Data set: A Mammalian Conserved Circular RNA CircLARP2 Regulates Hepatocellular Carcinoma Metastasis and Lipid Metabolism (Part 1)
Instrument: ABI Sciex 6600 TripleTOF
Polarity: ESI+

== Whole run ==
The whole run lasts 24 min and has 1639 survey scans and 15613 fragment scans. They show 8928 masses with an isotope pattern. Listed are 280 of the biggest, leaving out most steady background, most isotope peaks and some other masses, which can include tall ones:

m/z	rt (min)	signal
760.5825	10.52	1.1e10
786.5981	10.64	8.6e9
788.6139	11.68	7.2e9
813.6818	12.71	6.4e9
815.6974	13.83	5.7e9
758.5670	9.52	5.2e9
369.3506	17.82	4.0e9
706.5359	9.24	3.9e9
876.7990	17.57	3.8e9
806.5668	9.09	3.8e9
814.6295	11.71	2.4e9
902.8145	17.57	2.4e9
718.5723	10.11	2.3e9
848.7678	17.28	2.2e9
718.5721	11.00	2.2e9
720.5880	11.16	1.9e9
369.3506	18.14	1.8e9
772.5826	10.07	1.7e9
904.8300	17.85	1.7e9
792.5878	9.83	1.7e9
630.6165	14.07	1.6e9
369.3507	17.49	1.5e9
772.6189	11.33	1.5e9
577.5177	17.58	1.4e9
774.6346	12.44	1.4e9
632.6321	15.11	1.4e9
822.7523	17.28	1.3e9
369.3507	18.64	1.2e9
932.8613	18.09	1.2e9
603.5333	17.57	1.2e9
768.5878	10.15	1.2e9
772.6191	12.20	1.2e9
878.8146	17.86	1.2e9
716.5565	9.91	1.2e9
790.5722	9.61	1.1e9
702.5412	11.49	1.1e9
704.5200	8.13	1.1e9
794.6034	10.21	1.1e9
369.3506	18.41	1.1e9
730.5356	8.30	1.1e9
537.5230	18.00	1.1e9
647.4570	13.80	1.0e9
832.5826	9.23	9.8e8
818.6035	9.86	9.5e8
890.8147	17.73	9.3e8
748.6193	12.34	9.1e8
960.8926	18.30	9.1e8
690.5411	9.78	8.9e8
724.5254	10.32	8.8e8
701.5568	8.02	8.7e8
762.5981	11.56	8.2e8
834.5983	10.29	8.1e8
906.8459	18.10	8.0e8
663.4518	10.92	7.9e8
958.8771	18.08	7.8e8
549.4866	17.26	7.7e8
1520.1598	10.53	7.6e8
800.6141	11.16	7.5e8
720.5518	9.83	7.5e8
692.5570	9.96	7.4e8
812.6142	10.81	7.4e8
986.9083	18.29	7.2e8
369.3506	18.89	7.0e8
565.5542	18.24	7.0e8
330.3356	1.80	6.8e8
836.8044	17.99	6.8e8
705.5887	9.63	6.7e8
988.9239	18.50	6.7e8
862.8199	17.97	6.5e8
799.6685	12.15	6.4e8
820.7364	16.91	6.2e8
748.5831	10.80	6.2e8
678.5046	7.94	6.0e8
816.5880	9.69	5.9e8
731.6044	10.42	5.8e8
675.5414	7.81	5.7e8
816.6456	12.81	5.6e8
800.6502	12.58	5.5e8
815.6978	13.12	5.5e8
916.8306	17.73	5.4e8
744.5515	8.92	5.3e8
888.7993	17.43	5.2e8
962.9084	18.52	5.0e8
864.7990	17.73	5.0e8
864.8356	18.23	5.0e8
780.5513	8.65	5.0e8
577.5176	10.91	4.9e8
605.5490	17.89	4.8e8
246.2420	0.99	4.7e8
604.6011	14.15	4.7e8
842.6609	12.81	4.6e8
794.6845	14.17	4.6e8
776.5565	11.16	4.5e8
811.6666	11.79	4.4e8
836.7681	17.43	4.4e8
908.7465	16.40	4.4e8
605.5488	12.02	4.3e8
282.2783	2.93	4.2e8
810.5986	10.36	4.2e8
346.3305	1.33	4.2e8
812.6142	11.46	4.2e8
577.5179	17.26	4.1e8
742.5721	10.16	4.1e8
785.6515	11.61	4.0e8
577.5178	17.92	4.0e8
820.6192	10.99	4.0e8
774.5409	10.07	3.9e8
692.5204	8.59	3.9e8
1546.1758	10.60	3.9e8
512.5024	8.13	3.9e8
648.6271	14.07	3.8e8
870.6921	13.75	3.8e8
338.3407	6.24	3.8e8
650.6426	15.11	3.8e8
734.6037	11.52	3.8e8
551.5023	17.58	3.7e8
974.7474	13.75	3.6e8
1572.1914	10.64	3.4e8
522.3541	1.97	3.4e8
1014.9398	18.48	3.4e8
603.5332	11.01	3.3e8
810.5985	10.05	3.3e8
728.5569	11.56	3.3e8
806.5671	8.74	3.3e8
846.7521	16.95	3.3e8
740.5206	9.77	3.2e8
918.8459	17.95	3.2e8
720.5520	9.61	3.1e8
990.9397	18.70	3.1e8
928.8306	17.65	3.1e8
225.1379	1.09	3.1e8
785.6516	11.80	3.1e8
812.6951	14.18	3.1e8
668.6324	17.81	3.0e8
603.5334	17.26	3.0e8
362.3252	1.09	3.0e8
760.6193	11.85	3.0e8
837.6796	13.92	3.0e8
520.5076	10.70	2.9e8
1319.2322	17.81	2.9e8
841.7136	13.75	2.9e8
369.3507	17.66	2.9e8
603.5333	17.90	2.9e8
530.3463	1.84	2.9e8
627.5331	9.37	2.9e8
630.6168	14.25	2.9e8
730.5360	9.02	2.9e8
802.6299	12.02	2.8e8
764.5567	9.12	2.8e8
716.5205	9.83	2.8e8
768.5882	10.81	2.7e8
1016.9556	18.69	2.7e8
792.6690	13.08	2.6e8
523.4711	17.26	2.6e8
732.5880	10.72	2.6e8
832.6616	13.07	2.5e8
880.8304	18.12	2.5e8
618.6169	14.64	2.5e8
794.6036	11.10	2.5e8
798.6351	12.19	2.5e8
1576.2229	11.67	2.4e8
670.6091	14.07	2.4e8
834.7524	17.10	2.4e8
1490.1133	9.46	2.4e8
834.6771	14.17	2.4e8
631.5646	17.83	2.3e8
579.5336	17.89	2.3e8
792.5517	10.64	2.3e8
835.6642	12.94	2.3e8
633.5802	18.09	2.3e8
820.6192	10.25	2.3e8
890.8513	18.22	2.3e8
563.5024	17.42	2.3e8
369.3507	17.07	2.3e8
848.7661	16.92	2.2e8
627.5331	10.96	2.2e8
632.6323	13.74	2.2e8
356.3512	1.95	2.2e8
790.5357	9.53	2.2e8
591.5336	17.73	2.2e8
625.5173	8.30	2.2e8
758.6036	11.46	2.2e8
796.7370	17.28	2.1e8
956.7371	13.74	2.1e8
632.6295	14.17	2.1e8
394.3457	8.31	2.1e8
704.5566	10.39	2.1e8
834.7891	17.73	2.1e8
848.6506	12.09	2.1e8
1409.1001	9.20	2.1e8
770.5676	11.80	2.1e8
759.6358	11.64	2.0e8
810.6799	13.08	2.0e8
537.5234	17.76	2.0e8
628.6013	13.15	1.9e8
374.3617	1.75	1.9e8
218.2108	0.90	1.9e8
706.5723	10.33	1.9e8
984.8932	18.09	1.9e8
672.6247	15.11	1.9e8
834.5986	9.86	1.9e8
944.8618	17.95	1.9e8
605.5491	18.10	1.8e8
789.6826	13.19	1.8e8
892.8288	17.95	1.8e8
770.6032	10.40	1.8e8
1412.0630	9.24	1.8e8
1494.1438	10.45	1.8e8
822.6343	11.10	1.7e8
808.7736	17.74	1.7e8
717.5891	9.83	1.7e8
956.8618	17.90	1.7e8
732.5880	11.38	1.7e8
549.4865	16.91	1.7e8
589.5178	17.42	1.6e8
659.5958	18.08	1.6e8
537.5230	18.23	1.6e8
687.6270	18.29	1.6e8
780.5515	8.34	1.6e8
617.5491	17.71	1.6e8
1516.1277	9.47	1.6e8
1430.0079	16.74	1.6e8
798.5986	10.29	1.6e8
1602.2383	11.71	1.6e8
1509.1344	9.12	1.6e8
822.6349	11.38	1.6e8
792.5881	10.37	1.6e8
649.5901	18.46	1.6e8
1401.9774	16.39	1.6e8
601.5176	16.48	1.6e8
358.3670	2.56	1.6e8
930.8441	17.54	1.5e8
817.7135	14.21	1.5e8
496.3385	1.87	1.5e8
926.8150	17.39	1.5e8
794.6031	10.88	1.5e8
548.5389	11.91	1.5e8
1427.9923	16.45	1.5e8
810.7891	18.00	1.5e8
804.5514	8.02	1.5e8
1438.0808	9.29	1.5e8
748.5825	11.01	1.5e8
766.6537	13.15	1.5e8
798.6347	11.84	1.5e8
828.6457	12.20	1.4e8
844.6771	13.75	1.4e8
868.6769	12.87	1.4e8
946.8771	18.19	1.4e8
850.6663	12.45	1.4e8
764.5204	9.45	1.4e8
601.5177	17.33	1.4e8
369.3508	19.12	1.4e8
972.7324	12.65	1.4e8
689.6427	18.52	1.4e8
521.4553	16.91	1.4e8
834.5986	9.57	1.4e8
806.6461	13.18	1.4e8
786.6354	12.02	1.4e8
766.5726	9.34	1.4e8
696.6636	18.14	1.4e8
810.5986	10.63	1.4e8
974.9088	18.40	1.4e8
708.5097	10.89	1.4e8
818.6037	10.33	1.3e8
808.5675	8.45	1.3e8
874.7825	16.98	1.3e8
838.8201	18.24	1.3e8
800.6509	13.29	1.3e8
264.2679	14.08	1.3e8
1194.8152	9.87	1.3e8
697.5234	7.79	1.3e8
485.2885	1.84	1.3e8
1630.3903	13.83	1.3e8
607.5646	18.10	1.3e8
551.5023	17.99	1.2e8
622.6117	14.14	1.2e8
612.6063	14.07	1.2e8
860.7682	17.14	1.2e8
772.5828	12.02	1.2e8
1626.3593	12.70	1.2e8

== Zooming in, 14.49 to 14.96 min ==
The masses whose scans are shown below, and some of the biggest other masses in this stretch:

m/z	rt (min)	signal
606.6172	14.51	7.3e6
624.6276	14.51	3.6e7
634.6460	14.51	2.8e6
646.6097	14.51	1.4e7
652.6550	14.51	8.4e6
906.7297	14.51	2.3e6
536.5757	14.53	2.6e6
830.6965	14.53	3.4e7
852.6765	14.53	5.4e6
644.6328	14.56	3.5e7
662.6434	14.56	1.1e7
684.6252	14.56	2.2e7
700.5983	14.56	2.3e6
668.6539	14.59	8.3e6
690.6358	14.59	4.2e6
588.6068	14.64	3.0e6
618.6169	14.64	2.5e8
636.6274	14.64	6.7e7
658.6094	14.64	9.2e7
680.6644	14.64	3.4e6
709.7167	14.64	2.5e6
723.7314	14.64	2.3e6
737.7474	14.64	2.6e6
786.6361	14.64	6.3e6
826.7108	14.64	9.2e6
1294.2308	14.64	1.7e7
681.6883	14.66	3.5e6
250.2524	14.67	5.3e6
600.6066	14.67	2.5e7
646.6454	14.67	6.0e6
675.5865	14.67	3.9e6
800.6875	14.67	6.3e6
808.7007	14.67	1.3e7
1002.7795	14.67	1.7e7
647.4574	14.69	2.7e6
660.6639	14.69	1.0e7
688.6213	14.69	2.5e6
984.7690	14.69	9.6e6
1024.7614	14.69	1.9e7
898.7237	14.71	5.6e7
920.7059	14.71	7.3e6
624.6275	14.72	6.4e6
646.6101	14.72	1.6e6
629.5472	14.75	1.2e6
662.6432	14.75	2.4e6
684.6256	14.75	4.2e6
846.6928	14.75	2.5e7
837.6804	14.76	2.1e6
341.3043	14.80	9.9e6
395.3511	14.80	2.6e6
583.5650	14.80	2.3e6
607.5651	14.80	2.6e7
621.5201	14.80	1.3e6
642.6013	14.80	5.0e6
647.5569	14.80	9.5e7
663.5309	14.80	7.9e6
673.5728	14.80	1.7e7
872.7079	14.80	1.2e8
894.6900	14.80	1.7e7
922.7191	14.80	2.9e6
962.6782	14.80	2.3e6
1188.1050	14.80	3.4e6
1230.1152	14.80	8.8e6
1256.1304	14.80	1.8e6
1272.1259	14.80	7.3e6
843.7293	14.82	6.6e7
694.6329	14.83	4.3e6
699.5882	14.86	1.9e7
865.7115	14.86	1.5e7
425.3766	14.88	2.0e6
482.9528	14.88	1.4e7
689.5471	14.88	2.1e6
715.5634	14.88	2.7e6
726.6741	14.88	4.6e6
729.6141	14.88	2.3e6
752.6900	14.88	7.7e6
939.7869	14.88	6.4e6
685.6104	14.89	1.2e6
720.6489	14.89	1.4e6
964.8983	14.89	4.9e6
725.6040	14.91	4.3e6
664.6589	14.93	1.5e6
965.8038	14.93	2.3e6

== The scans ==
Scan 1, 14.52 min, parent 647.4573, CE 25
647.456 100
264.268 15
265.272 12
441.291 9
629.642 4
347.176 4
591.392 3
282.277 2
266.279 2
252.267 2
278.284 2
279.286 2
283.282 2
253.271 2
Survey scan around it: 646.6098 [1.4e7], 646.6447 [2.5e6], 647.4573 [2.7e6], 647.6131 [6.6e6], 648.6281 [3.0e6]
Ion formula C42H64O3P+; adduct and structure open. This scan alone may not settle the call. The spectrum may be mixed.

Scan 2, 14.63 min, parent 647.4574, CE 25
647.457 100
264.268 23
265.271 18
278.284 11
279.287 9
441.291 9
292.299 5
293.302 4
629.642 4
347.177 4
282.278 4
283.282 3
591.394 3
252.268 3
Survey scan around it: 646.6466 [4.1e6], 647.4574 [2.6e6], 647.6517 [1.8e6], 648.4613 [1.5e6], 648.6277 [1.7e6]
Tentative composition C42H64O3P+. The call may need more than this one scan.

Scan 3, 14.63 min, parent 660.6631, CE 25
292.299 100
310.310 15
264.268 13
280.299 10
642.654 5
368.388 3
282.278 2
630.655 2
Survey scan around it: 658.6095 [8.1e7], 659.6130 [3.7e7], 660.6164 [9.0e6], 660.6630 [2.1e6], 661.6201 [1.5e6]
Ion formula C44H86NO2+; adduct and structure open. The spectrum may be mixed.

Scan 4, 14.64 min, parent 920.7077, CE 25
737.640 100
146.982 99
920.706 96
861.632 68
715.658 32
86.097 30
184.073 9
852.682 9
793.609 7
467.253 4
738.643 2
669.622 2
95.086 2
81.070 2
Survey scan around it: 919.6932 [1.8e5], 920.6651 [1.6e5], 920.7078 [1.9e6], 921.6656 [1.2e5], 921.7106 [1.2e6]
Tentative composition C52H100NNaO8P+.
Peak formulas, by exact mass:
86.097 C5H12N+
146.982 C2H5NaO4P+
861.632 C49H91NaO8P+ loss of C3H9N
920.706 precursor

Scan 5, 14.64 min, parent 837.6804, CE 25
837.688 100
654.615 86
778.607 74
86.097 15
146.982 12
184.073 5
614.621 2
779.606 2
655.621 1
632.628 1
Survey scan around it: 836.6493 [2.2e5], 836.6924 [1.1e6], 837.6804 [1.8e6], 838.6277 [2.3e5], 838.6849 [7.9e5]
Low-mass fragments fit 86.097 C5H12N+. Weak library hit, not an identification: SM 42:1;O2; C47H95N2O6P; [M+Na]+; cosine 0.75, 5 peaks.

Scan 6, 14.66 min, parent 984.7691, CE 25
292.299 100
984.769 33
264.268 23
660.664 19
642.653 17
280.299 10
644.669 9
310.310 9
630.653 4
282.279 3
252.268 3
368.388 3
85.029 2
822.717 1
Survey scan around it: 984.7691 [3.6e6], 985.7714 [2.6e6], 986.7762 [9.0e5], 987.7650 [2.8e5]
Ion formula C56H106NO12+; adduct and structure open.

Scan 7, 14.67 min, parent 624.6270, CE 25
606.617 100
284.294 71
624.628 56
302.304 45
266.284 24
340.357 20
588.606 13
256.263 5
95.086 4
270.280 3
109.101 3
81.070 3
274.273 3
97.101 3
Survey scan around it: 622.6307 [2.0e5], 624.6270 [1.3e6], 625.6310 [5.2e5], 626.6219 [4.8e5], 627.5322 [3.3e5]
Cer 40:0;O2, C40H81NO3, [M+H]+ (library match).
Peak formulas, by exact mass:
95.086 C7H11+
97.101 C7H13+
109.101 C8H13+
256.263 C16H34NO+
266.284 C18H36N+
284.294 C18H38NO+
340.357 C22H46NO+
606.617 C40H80NO2+ loss of H2O
624.628 precursor

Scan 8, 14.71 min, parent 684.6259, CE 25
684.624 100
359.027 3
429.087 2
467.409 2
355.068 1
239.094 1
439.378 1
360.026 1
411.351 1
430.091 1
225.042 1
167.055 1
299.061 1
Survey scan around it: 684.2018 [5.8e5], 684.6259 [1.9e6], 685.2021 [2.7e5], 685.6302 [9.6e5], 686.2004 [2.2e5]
Likely siloxane background ion.

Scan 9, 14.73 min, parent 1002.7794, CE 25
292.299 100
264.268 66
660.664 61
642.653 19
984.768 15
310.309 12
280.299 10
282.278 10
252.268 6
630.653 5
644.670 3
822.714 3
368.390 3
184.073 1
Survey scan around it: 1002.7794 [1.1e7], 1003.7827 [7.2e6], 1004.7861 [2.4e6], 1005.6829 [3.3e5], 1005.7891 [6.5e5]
A weak lead: Hex2Cer 44:1;O2, C56H107NO13, [M+H]+.
Peak formulas, by exact mass:
252.268 C17H34N+
264.268 C18H34N+
280.299 C19H38N+
282.278 C18H36NO+
292.299 C20H38N+
630.653 C43H84NO+
642.653 C44H84NO+
660.664 C44H86NO2+

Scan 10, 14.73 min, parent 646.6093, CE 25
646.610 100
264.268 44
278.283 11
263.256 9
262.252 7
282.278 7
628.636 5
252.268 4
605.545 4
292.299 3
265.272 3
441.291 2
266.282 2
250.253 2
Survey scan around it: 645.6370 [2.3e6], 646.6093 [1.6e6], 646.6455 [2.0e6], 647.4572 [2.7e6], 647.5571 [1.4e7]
Comes out with scan 7, and together they fit one molecule, C40H81NO3, as [M+H]+ there and [M+Na]+ here. A weak lead: Cer 40:0;O2, C40H81NO3, [M+Na]+. Another ion of the same compound would help confirm this. The spectrum may be mixed.
Peak formulas, by exact mass:
250.253 C17H32N+
252.268 C17H34N+
262.252 C18H32N+
264.268 C18H34N+
646.610 precursor

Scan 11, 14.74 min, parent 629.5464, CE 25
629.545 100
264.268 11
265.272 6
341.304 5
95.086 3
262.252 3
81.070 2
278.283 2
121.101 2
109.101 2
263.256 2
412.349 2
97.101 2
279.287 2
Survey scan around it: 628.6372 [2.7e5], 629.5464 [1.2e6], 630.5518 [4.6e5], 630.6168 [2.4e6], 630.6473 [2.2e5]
Ion formula C39H74NaO4+; adduct and structure open. Another ion of the same compound would help confirm this.

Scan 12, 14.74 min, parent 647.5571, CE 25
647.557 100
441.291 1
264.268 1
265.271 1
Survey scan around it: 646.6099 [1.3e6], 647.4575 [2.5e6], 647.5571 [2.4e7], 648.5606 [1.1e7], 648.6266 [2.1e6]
Ion formula C39H76NaO5+; adduct and structure open. Another ion of the same compound would help confirm this.

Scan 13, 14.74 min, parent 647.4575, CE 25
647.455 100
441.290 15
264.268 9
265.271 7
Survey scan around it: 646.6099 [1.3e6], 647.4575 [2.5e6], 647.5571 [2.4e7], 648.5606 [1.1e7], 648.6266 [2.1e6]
Tentative composition C42H64O3P+. This scan alone may not settle the call. The spectrum may be mixed.

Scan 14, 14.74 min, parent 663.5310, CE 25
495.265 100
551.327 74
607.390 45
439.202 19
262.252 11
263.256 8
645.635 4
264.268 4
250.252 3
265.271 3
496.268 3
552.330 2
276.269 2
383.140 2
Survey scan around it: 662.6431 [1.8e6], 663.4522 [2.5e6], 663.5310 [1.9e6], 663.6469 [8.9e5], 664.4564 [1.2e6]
Appears at about the same time as scan 12, and the two masses fit one molecule, C39H76O5, as [M+Na]+ there and [M+K]+ here. That would make the ion C39H76KO5+.

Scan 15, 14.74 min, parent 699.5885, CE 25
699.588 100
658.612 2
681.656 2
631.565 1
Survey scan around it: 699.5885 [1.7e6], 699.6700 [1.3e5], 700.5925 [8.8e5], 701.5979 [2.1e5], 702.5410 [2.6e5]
Ion formula C43H80NaO5+; adduct and structure open. Another ion of the same compound would help confirm this.

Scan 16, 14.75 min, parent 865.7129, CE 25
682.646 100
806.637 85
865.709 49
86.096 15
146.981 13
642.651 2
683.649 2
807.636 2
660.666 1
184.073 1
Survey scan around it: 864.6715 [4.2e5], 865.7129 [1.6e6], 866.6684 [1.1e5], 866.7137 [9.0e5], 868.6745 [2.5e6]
A weak lead: SM 44:1;O2, C49H99N2O6P, [M+Na]+.
Peak formulas, by exact mass:
86.096 C5H12N+
146.981 C2H5NaO4P+
682.646 C44H85NNaO2+
865.709 precursor

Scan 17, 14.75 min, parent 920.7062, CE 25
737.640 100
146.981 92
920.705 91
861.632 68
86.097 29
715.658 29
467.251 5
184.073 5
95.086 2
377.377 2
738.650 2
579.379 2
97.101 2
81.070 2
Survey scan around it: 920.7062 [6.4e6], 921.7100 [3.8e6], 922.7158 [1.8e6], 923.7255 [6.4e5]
Tentative composition C52H100NNaO8P+.

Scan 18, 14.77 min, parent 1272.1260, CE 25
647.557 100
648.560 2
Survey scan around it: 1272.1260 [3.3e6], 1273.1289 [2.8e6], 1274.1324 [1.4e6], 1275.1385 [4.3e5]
Elutes with scan 12, and together they fit one molecule, C39H76O5, as [M+Na]+ there and [2M+Na]+ here. So this ion is probably C78H152NaO10+.

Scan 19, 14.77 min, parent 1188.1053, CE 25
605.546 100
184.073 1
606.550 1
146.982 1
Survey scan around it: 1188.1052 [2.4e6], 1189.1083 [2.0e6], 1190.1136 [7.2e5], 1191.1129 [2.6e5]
Ion formula C74H148NaO8+; adduct and structure open. Another ion of the same compound would help confirm this. Much of the strong signal is not assigned to this ion.

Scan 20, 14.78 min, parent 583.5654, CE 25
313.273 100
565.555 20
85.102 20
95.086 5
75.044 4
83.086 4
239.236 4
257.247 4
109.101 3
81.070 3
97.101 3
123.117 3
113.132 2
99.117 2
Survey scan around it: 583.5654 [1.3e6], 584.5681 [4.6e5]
Ion formula C37H75O4+; adduct and structure open.

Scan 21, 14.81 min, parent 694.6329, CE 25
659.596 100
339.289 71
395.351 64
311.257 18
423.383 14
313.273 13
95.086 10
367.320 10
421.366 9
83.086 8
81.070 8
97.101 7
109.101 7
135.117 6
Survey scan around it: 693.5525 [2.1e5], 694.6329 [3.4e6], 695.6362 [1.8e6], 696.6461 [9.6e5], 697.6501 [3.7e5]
Comes out with scan 15, and the two masses fit one molecule, C43H80O5, as [M+Na]+ there and [M+NH4]+ here. DG 18:1_22:1, C43H80O5, [M+NH4]+; diacylglycerol by its class-specific fragments.
Peak formulas, by exact mass:
81.070 C6H9+
83.086 C6H11+
95.086 C7H11+
97.101 C7H13+
109.101 C8H13+
135.117 C10H15+
339.289 C21H39O3+
367.320 C23H43O3+
395.351 C25H47O3+
423.383 C27H51O3+
659.596 C43H79O4+ loss of H2O + NH3

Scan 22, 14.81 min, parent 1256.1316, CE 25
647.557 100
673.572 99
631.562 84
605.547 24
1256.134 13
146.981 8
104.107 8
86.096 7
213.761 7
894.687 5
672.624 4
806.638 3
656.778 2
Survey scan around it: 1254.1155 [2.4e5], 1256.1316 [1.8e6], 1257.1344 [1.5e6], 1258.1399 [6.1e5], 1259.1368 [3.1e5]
Low-mass fragments fit 104.107 C5H14NO+, 86.096 C5H12N+.

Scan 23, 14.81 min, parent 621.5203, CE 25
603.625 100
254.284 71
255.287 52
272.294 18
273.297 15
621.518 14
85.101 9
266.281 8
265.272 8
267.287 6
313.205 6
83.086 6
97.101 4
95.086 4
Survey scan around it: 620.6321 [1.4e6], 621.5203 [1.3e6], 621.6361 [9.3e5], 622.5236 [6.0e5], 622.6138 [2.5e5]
Appears at about the same time as scan 20, and together they fit one molecule, C37H74O4, as [M+H]+ there and [M+K]+ here. The ion is then C37H74KO4+.

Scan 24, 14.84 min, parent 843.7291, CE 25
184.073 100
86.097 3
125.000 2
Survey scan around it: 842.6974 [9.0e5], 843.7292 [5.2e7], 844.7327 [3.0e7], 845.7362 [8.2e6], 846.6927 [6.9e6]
Ion formula C49H100N2O6P+; adduct and structure open.
Peak formulas, by exact mass:
184.073 C5H15NO4P+

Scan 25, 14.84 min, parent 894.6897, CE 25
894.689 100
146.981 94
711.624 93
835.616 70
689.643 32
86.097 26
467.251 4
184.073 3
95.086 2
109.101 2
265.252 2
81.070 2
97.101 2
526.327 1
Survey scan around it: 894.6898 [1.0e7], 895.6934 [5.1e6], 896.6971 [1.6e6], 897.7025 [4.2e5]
Ion formula C50H98NNaO8P+; adduct and structure open. Another ion of the same compound would help confirm this.

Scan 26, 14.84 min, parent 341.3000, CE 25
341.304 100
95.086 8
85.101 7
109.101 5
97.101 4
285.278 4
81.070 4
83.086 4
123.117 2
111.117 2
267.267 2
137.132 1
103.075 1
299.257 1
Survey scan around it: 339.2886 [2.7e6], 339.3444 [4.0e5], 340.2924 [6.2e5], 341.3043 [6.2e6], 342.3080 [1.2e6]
Low-mass fragments fit 137.132 C10H17+, 123.117 C9H15+, 111.117 C8H15+, 109.101 C8H13+, 103.075 C5H11O2+, 97.101 C7H13+, 95.086 C7H11+, 85.101 C6H13+, 83.086 C6H11+, 81.070 C6H9+.

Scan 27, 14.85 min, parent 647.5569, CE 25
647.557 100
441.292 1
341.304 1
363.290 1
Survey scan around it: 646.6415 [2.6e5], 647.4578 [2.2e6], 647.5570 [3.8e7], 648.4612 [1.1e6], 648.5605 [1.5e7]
Ion formula C39H76NaO5+; adduct and structure open. Another ion of the same compound would help confirm this.

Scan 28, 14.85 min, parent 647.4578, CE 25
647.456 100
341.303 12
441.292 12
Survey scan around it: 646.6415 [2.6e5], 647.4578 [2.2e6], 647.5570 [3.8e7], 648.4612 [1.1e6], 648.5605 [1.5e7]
Ion formula C42H64O3P+; adduct and structure open. This scan alone may not settle the call. The spectrum may be mixed.

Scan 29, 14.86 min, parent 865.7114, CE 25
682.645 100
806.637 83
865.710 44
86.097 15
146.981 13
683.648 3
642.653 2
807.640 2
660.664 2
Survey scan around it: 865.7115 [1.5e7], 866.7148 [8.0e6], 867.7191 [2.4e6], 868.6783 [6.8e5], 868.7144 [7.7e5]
Tentative composition C49H99N2NaO6P+.

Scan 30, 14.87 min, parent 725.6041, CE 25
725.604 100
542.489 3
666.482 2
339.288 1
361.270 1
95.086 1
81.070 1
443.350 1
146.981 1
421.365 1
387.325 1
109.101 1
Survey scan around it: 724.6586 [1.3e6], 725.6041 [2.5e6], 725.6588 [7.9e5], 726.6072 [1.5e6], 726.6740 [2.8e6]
Tentative composition C45H82NaO5+.
Peak formulas, by exact mass:
81.070 C6H9+
95.086 C7H11+
109.101 C8H13+
387.325 C26H43O2+
421.365 C25H50NaO3+
443.350 C27H48NaO3+
725.604 precursor

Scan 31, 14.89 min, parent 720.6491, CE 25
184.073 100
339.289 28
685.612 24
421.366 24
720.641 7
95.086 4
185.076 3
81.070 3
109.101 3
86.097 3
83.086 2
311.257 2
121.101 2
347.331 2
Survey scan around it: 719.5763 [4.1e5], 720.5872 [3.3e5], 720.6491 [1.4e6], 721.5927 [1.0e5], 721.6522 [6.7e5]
Fragments are those of a diacylglycerol. Mass fits DG 18:1_24:2, C45H82O5, as [M+NH4]+.
Peak formulas, by exact mass:
339.289 C21H39O3+
421.366 C27H49O3+
685.612 C45H81O4+ loss of H2O + NH3

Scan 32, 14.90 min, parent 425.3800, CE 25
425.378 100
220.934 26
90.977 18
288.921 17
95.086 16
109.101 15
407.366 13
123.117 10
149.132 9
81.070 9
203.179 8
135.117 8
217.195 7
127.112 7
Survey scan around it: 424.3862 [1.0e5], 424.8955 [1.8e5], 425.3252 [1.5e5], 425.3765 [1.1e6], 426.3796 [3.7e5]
Low-mass fragments fit 149.132 C11H17+, 135.117 C10H15+, 127.112 C8H15O+, 123.117 C9H15+, 109.101 C8H13+, 95.086 C7H11+, 81.070 C6H9+.

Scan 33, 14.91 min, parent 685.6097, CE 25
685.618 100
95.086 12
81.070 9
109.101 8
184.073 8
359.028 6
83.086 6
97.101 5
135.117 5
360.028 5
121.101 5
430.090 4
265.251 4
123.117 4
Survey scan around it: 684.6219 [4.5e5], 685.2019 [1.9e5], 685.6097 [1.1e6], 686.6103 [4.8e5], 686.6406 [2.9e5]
Appears at about the same time as scan 31, whose fragments include this mass, so it may be a piece formed before the scan. Going by this scan only: Low-mass fragments fit 135.117 C10H15+, 123.117 C9H15+, 121.101 C9H13+, 109.101 C8H13+, 97.101 C7H13+, 95.086 C7H11+, 83.086 C6H11+, 81.070 C6H9+.

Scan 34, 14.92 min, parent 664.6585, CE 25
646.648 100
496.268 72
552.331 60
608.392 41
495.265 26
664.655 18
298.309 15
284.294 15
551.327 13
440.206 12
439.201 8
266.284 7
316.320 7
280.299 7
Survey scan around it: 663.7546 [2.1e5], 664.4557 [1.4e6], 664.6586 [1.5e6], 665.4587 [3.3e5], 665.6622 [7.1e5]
C43H86NO3+; most likely C43H85NO3 as [M+H]+. No structure assigned. Much of the strong signal is not assigned to this ion. The spectrum may be mixed.

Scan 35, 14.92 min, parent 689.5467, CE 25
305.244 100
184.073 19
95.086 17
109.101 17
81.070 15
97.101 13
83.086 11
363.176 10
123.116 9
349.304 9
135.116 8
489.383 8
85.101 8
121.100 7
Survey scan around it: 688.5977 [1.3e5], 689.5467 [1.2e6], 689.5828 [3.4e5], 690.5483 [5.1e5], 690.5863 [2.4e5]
Ion formula C41H78KO5+; adduct and structure open. Another ion of the same compound would help confirm this.

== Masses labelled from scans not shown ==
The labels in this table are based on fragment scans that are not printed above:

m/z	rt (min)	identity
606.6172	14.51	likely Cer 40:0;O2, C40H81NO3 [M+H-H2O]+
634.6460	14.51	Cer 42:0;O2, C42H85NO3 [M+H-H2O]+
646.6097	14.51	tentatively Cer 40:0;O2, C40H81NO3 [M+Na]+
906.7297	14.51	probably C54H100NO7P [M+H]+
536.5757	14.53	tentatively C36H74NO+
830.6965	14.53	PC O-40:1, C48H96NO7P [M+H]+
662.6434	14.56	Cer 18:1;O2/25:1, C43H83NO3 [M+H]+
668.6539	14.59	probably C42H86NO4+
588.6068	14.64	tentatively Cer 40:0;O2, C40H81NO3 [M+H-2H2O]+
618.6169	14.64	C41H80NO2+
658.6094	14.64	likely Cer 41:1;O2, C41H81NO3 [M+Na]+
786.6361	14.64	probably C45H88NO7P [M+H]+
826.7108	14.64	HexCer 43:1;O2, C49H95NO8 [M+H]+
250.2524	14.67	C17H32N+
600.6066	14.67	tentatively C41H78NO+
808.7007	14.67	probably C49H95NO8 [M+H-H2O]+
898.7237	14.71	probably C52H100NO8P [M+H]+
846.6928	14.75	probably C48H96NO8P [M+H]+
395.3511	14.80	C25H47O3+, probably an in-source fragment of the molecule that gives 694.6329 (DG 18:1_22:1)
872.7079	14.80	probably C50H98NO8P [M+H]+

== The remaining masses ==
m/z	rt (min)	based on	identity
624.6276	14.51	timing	probably [M+H]+ of the molecule that gives 606.6172 (likely Cer 40:0;O2)
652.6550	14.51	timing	probably [M+H]+ of the molecule that gives 634.6460 (Cer 42:0;O2)
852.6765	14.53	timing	probably [M+Na]+ of the molecule that gives 830.6965 (PC O-40:1)
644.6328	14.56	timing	probably [M+H-H2O]+ of the molecule that gives 662.6434 (Cer 18:1;O2/25:1)
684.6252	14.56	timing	probably [M+Na]+ of the molecule that gives 662.6434 (Cer 18:1;O2/25:1)
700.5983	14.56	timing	probably [M+K]+ of the molecule that gives 662.6434 (Cer 18:1;O2/25:1)
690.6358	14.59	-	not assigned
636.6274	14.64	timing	probably [M+H]+ of the molecule that gives 658.6094 (likely Cer 41:1;O2)
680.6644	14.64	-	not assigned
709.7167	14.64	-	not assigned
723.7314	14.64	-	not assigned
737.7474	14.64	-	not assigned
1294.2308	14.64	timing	probably [2M+Na]+ of the molecule that gives 658.6094 (likely Cer 41:1;O2)
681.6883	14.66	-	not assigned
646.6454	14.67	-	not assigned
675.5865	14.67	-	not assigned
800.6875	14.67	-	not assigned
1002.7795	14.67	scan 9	tentatively Hex2Cer 44:1;O2, C56H107NO13 [M+H]+
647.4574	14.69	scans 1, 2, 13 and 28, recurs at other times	probably C42H64O3P+ (the spectrum may be mixed) (perhaps background, or a peak's tail)
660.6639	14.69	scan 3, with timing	C44H86NO2+, probably an in-source fragment of the molecule that gives 1002.7795 (tentatively Hex2Cer 44:1;O2)
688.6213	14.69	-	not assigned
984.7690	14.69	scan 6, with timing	probably [M+H-H2O]+ of the molecule that gives 1002.7795 (tentatively Hex2Cer 44:1;O2)
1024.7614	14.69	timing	probably [M+Na]+ of the molecule that gives 1002.7795 (tentatively Hex2Cer 44:1;O2)
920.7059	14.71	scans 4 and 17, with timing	probably [M+Na]+ of the molecule that gives 898.7237 (C52H100NO8P)
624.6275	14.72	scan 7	putatively Cer 40:0;O2, C40H81NO3 [M+H]+
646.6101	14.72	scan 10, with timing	probably [M+Na]+ of the molecule that gives 624.6275 (putatively Cer 40:0;O2)
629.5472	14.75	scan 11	probably C39H74NaO4+
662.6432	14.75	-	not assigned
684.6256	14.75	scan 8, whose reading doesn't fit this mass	not assigned
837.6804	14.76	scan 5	not assigned
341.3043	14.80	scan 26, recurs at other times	not assigned (perhaps background, or a peak's tail)
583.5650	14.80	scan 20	probably C37H75O4+, which with 621.5201 and 1188.1050 fits [M+H]+ of C37H74O4
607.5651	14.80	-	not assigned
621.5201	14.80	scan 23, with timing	probably [M+K]+ of the molecule that gives 583.5650 (C37H74O4)
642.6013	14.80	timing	probably [M+NH4]+ of the molecule that gives 647.5569 (C39H76O5)
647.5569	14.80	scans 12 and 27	probably C39H76NaO5+, which with 642.6013, 663.5309 and 1272.1259 fits [M+Na]+ of C39H76O5
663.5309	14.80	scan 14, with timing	probably [M+K]+ of the molecule that gives 647.5569 (C39H76O5)
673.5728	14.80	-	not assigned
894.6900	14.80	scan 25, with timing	probably [M+Na]+ of the molecule that gives 872.7079 (C50H98NO8P)
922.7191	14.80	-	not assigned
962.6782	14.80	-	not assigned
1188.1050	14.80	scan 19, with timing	probably [2M+Na]+ of the molecule that gives 583.5650 (C37H74O4)
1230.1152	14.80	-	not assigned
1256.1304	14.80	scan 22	not assigned
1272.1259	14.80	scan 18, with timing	probably [2M+Na]+ of the molecule that gives 647.5569 (C39H76O5)
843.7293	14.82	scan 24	C49H100N2O6P+
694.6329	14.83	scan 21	DG 18:1_22:1, C43H80O5 [M+NH4]+
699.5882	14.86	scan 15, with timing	probably [M+Na]+ of the molecule that gives 694.6329 (DG 18:1_22:1)
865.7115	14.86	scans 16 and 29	tentatively SM 44:1;O2, C49H99N2O6P [M+Na]+
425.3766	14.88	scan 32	not assigned
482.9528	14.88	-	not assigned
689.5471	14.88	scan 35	probably C41H78KO5+
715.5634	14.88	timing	probably [M+K]+ of the molecule that gives 694.6329 (DG 18:1_22:1)
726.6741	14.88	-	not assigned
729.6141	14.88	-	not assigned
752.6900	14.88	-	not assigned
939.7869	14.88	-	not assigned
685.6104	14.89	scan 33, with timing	probably an in-source fragment of the molecule that gives 720.6489 (DG 18:1_24:2)
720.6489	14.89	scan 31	DG 18:1_24:2, C45H82O5 [M+NH4]+
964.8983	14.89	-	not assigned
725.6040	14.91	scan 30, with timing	probably [M+Na]+ of the molecule that gives 720.6489 (DG 18:1_24:2)
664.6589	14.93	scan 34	probably C43H85NO3 [M+H]+ (the spectrum may be mixed)
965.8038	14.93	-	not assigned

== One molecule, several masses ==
- At 14.51 min, 2 masses probably come from one molecule, likely Cer 40:0;O2 (C40H81NO3): 606.6172 [M+H-H2O]+ and 624.6276 [M+H]+.
- At 14.51 min, 2 masses probably come from one molecule, Cer 42:0;O2 (C42H85NO3): 634.6460 [M+H-H2O]+ and 652.6550 [M+H]+.
- At 14.53 min, 2 masses probably come from one molecule, PC O-40:1 (C48H96NO7P): 830.6965 [M+H]+ and 852.6765 [M+Na]+.
- At 14.56 min, 4 masses probably come from one molecule, Cer 18:1;O2/25:1 (C43H83NO3): 662.6434 [M+H]+, 684.6252 [M+Na]+, 700.5983 [M+K]+ and 644.6328 [M+H-H2O]+.
- At 14.64 min, 3 masses probably come from one molecule, likely Cer 41:1;O2 (C41H81NO3): 658.6094 [M+Na]+, 636.6274 [M+H]+ and 1294.2308 [2M+Na]+.
- At 14.67 min, 4 masses probably come from one molecule, tentatively Hex2Cer 44:1;O2 (C56H107NO13): 1002.7795 [M+H]+, 1024.7614 [M+Na]+, 984.7690 [M+H-H2O]+ and 660.6639 fragment.
- At 14.71 min, 2 masses probably come from one molecule, C52H100NO8P: 898.7237 [M+H]+ and 920.7059 [M+Na]+.
- At 14.72 min, 2 masses probably come from one molecule, putatively Cer 40:0;O2 (C40H81NO3): 624.6275 [M+H]+ and 646.6101 [M+Na]+.
- At 14.80 min, 2 masses probably come from one molecule, C50H98NO8P: 872.7079 [M+H]+ and 894.6900 [M+Na]+.
- At 14.80 min, 4 masses probably come from one molecule, C39H76O5: 647.5569 [M+Na]+, 642.6013 [M+NH4]+, 663.5309 [M+K]+ and 1272.1259 [2M+Na]+.
- At 14.80 min, 3 masses probably come from one molecule, C37H74O4: 583.5650 [M+H]+, 621.5201 [M+K]+ and 1188.1050 [2M+Na]+.
- At 14.83 min, 4 masses probably come from one molecule, DG 18:1_22:1 (C43H80O5): 694.6329 [M+NH4]+, 699.5882 [M+Na]+, 715.5634 [M+K]+ and 395.3511 fragment.
- At 14.89 min, 3 masses probably come from one molecule, DG 18:1_24:2 (C45H82O5): 720.6489 [M+NH4]+, 725.6040 [M+Na]+ and 685.6104 fragment.